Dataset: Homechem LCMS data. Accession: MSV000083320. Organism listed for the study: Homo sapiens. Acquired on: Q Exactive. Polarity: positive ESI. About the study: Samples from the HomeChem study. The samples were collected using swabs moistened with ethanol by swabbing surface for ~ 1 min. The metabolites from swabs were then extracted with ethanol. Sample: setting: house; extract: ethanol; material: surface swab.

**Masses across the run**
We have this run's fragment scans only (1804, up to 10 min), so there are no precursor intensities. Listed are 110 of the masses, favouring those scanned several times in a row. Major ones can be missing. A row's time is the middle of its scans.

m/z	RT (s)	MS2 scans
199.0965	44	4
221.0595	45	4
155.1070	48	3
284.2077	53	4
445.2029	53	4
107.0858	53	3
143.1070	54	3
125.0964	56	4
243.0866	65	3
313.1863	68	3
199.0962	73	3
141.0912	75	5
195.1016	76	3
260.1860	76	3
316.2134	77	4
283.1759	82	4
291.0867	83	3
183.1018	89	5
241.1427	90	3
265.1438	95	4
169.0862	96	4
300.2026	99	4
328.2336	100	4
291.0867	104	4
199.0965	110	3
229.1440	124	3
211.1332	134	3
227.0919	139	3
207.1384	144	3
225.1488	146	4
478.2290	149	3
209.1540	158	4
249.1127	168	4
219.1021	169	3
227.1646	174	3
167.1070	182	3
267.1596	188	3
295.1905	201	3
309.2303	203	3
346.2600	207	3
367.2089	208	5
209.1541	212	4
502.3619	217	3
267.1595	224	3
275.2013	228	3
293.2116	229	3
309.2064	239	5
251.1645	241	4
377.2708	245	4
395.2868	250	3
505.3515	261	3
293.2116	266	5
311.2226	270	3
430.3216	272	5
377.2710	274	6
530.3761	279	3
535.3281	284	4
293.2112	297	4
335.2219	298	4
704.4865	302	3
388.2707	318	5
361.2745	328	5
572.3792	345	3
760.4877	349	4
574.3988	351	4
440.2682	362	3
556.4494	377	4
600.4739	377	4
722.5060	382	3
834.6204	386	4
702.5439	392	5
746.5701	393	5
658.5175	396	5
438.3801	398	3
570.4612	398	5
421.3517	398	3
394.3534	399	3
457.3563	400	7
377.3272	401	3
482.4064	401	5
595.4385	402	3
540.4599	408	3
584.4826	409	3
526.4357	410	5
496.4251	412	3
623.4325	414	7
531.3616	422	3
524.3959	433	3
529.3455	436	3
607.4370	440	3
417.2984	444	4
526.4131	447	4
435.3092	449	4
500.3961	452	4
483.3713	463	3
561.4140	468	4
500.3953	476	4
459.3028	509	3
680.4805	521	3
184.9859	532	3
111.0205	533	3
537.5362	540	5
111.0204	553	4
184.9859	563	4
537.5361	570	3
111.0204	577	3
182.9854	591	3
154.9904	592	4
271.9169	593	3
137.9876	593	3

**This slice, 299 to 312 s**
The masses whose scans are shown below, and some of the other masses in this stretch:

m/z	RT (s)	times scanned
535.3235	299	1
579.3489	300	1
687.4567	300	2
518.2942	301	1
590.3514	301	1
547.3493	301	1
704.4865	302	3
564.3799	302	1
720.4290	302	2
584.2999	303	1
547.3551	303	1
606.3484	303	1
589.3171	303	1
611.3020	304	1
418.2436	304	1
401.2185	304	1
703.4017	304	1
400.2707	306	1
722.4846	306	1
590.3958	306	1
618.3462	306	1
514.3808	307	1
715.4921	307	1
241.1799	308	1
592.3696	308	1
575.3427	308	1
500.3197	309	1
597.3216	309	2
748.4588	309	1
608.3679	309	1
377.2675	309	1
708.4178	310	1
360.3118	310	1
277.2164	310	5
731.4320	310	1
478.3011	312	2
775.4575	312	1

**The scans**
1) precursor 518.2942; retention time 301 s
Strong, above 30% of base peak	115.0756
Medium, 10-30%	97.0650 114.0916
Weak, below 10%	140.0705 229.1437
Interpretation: Ion formula probably C23H45NNaO10+. Another ion of the same compound would help confirm this. Confidence 0.62.

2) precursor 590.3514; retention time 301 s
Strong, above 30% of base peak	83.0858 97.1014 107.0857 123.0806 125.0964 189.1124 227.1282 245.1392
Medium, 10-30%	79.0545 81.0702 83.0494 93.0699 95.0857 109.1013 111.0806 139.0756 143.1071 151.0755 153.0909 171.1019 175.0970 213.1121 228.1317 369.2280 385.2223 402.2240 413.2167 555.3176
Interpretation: Small ions: 123.0806 C8H11O+, 107.0857 C8H11+, 97.1014 C7H13+, 95.0857 C7H11+, 83.0858 C6H11+.

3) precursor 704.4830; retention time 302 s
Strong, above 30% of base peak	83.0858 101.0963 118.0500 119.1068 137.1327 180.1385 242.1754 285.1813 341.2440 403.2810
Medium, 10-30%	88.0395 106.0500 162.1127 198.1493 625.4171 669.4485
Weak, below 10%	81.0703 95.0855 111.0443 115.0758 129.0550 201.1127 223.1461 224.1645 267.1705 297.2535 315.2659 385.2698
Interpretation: Ion formula probably C34H66N5O10+. Another ion of the same compound would help confirm this. Confidence 0.76.

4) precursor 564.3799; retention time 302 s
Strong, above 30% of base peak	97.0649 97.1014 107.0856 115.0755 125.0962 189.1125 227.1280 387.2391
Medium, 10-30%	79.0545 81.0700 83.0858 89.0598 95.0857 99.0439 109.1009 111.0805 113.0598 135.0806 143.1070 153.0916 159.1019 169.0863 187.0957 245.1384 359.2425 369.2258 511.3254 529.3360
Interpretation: Small ions: 159.1019 C8H15O3+, 115.0755 C6H11O2+, 107.0856 C8H11+, 97.1014 C7H13+, 97.0649 C6H9O+.

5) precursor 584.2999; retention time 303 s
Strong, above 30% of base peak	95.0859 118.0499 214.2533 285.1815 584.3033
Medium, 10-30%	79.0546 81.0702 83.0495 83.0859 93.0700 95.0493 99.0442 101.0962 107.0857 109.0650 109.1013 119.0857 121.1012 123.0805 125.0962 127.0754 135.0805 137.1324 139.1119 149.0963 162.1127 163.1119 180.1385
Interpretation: Small ions: 118.0499 C4H8NO3+, 99.0442 C5H7O2+, 95.0859 C7H11+, 93.0700 C7H9+, 83.0859 C6H11+.

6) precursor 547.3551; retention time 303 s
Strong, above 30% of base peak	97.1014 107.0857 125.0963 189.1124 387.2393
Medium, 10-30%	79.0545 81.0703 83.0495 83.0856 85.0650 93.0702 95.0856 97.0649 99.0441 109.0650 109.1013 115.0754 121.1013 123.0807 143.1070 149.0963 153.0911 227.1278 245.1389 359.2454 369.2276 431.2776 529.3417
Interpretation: Small ions: 115.0754 C6H11O2+, 107.0857 C8H11+, 97.1014 C7H13+, 93.0702 C7H9+, 81.0703 C6H9+.

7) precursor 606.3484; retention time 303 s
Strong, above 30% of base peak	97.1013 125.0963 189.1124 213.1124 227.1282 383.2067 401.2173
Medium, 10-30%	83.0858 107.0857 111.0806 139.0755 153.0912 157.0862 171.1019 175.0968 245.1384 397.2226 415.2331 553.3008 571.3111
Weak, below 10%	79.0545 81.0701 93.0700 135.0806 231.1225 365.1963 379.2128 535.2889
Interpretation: Precursor loses H2O + NH3 to 571.3111. Peaks explained: 227.1282 C12H19O4+, 189.1124 C9H17O4+. Ion formula probably C29H52NO12+.

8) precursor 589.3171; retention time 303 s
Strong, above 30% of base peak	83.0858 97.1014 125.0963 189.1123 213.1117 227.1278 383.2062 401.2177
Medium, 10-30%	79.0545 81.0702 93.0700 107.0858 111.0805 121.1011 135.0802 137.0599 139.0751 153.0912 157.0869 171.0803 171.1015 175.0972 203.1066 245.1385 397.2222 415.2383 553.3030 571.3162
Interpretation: Candidate ion formulas, none certain: C36H45O7+, score 0.63. If C36H45O7+: peaks explained: 227.1278 C12H19O4+, 189.1123 C9H17O4+, 97.1014 C7H13+.

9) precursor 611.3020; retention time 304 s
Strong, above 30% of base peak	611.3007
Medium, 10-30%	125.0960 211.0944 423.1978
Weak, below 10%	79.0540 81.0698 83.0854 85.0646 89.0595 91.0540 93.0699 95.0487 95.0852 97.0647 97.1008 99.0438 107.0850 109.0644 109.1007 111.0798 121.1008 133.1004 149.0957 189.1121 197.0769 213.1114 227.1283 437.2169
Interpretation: Small ions: 109.1007 C8H13+, 97.1008 C7H13+, 93.0699 C7H9+, 83.0854 C6H11+, 79.0540 C6H7+.

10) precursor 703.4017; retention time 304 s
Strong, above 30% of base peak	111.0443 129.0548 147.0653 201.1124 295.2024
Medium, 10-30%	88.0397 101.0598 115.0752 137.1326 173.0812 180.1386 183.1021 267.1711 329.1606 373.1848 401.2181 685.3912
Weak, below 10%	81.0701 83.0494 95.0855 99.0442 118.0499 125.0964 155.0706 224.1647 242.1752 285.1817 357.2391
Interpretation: Precursor loses H2O to 685.3912. Ion formula probably C34H59N2O13+. Another ion of the same compound would help confirm this. Confidence 0.55.

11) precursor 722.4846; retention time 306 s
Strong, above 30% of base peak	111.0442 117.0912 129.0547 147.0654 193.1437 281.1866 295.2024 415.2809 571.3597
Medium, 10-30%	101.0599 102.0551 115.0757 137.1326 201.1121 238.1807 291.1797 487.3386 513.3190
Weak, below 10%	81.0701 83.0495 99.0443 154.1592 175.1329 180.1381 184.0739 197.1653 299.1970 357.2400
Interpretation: Small ions: 147.0654 C6H11O4+, 129.0547 C6H9O3+, 117.0912 C6H13O2+, 111.0442 C6H7O2+, 102.0551 C4H8NO2+.

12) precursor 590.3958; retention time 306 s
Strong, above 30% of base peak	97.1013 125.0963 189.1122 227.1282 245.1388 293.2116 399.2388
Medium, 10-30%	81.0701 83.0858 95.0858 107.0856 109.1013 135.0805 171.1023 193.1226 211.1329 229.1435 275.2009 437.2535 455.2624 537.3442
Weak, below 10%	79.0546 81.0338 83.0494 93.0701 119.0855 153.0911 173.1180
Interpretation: Small ions: 171.1023 C9H15O3+, 109.1013 C8H13+, 107.0856 C8H11+, 97.1013 C7H13+, 83.0858 C6H11+.

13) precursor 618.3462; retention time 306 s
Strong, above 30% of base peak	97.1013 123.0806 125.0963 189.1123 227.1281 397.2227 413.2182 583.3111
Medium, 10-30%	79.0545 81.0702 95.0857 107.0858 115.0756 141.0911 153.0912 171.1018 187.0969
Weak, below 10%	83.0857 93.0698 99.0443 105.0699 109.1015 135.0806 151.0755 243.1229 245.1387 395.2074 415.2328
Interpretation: Small ions: 123.0806 C8H11O+, 115.0756 C6H11O2+, 97.1013 C7H13+, 95.0857 C7H11+, 81.0702 C6H9+.

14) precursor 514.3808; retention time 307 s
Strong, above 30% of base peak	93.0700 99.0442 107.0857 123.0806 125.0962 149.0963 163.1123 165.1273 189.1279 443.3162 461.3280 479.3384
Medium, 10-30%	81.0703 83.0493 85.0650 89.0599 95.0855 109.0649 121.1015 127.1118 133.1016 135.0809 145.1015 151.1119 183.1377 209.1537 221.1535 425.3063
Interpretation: Small ions: 163.1123 C11H15O+, 149.0963 C10H13O+, 123.0806 C8H11O+, 107.0857 C8H11+, 99.0442 C5H7O2+.

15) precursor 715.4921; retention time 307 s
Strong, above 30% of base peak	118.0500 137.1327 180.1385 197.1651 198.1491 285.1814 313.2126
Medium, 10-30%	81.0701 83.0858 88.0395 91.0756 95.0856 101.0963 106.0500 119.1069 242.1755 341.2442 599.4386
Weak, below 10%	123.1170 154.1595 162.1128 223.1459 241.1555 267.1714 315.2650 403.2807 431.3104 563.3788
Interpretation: Small ions: 137.1327 C10H17+, 119.1069 C6H15O2+, 118.0500 C4H8NO3+, 91.0756 C4H11O2+, 83.0858 C6H11+. Candidate ion formulas, none certain: C41H67N2O8+, score 0.10.

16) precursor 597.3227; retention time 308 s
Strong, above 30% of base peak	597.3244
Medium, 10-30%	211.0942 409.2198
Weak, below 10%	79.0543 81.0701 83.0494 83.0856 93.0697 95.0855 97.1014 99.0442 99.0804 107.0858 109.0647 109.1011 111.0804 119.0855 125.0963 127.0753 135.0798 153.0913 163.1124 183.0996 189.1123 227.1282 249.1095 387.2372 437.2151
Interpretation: Peaks explained: 437.2151 C21H34NaO8+, 409.2198 C20H34NaO7+, 227.1282 C12H19O4+, 211.0942 C9H16NaO4+, 183.0996 C8H16NaO3+, 97.1014 C7H13+. Ion formula probably C29H50NaO11+.

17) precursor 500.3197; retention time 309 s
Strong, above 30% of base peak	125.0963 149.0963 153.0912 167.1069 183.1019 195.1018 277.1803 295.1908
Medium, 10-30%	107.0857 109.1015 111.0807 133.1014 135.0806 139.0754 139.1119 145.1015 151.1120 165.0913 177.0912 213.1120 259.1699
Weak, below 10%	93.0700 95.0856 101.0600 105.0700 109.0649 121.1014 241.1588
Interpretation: Small ions: 151.1120 C10H15O+, 149.0963 C10H13O+, 139.1119 C9H15O+, 133.1014 C10H13+, 111.0807 C7H11O+.

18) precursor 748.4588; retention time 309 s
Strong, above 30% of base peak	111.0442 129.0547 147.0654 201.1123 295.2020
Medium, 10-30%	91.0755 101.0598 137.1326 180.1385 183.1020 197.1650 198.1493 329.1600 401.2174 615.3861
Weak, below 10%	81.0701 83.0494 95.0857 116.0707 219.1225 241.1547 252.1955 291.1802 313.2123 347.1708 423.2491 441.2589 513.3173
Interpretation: Small ions: 147.0654 C6H11O4+, 137.1326 C10H17+, 129.0547 C6H9O3+, 111.0442 C6H7O2+, 101.0598 C5H9O2+.

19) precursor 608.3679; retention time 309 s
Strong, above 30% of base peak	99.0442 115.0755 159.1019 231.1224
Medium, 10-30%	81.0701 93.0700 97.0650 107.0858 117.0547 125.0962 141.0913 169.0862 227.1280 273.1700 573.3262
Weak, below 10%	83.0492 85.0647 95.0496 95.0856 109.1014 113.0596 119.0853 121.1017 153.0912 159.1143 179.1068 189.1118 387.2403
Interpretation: C29H54NO12+; most likely C29H50O12 as [M+NH4]+. No structure assigned. This scan alone may not settle the call. Confidence 0.77.

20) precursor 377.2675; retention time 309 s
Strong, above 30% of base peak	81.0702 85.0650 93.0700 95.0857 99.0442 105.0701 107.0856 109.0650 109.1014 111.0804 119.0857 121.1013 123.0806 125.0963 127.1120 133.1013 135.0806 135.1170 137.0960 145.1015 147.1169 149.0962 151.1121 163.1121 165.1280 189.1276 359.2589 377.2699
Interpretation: A weak lead: MG 18:2, C21H38O4, [M+Na]+. Another ion of the same compound would help confirm this. Confidence 0.65.

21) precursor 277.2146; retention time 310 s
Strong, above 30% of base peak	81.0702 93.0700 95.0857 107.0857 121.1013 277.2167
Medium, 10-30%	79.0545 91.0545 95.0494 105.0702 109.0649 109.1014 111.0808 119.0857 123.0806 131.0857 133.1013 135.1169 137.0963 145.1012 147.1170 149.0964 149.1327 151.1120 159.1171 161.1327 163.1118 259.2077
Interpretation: Small ions: 149.1327 C11H17+, 107.0857 C8H11+, 95.0857 C7H11+, 93.0700 C7H9+, 81.0702 C6H9+. Candidate ion formulas, none certain: C16H30NaO2+, score 0.15.

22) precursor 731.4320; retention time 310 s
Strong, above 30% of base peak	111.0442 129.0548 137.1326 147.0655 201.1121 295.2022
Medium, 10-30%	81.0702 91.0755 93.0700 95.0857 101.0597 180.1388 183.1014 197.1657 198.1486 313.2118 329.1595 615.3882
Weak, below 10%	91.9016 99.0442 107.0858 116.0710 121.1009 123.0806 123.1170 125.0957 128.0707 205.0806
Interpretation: Ion formula probably C36H63N2O13+. Confidence 0.51.

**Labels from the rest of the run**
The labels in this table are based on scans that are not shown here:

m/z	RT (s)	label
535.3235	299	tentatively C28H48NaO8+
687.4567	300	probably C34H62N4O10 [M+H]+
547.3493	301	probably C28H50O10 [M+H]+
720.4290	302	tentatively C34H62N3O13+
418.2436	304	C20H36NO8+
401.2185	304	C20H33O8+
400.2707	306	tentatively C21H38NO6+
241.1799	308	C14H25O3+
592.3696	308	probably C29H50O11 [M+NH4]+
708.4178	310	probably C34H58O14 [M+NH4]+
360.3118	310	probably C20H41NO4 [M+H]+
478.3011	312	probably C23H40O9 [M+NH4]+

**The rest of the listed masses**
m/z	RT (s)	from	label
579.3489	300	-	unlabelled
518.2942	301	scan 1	tentatively C23H45NNaO10+
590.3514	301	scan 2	unlabelled
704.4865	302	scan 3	tentatively C34H66N5O10+
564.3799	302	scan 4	unlabelled
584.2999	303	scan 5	unlabelled
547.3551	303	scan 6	unlabelled
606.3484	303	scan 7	tentatively C29H52NO12+
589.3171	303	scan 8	unlabelled
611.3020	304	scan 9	unlabelled
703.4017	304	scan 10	tentatively C34H59N2O13+
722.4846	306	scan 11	unlabelled
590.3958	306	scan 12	unlabelled
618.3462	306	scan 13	unlabelled
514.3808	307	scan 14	unlabelled
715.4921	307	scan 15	unlabelled
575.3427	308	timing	probably [M+H]+ of the molecule that gives 592.3696 (C29H50O11)
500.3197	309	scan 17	unlabelled
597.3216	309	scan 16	tentatively C29H50NaO11+
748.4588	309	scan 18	unlabelled
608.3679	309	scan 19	probably C29H50O12 [M+NH4]+
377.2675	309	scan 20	tentatively MG 18:2, C21H38O4 [M+Na]+
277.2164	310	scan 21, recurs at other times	unlabelled (perhaps background, or a peak's tail)
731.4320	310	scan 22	tentatively C36H63N2O13+
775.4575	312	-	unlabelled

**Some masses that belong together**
- At 308 s, 2 masses probably come from one molecule, C29H50O11: 592.3696 [M+NH4]+ and 575.3427 [M+H]+.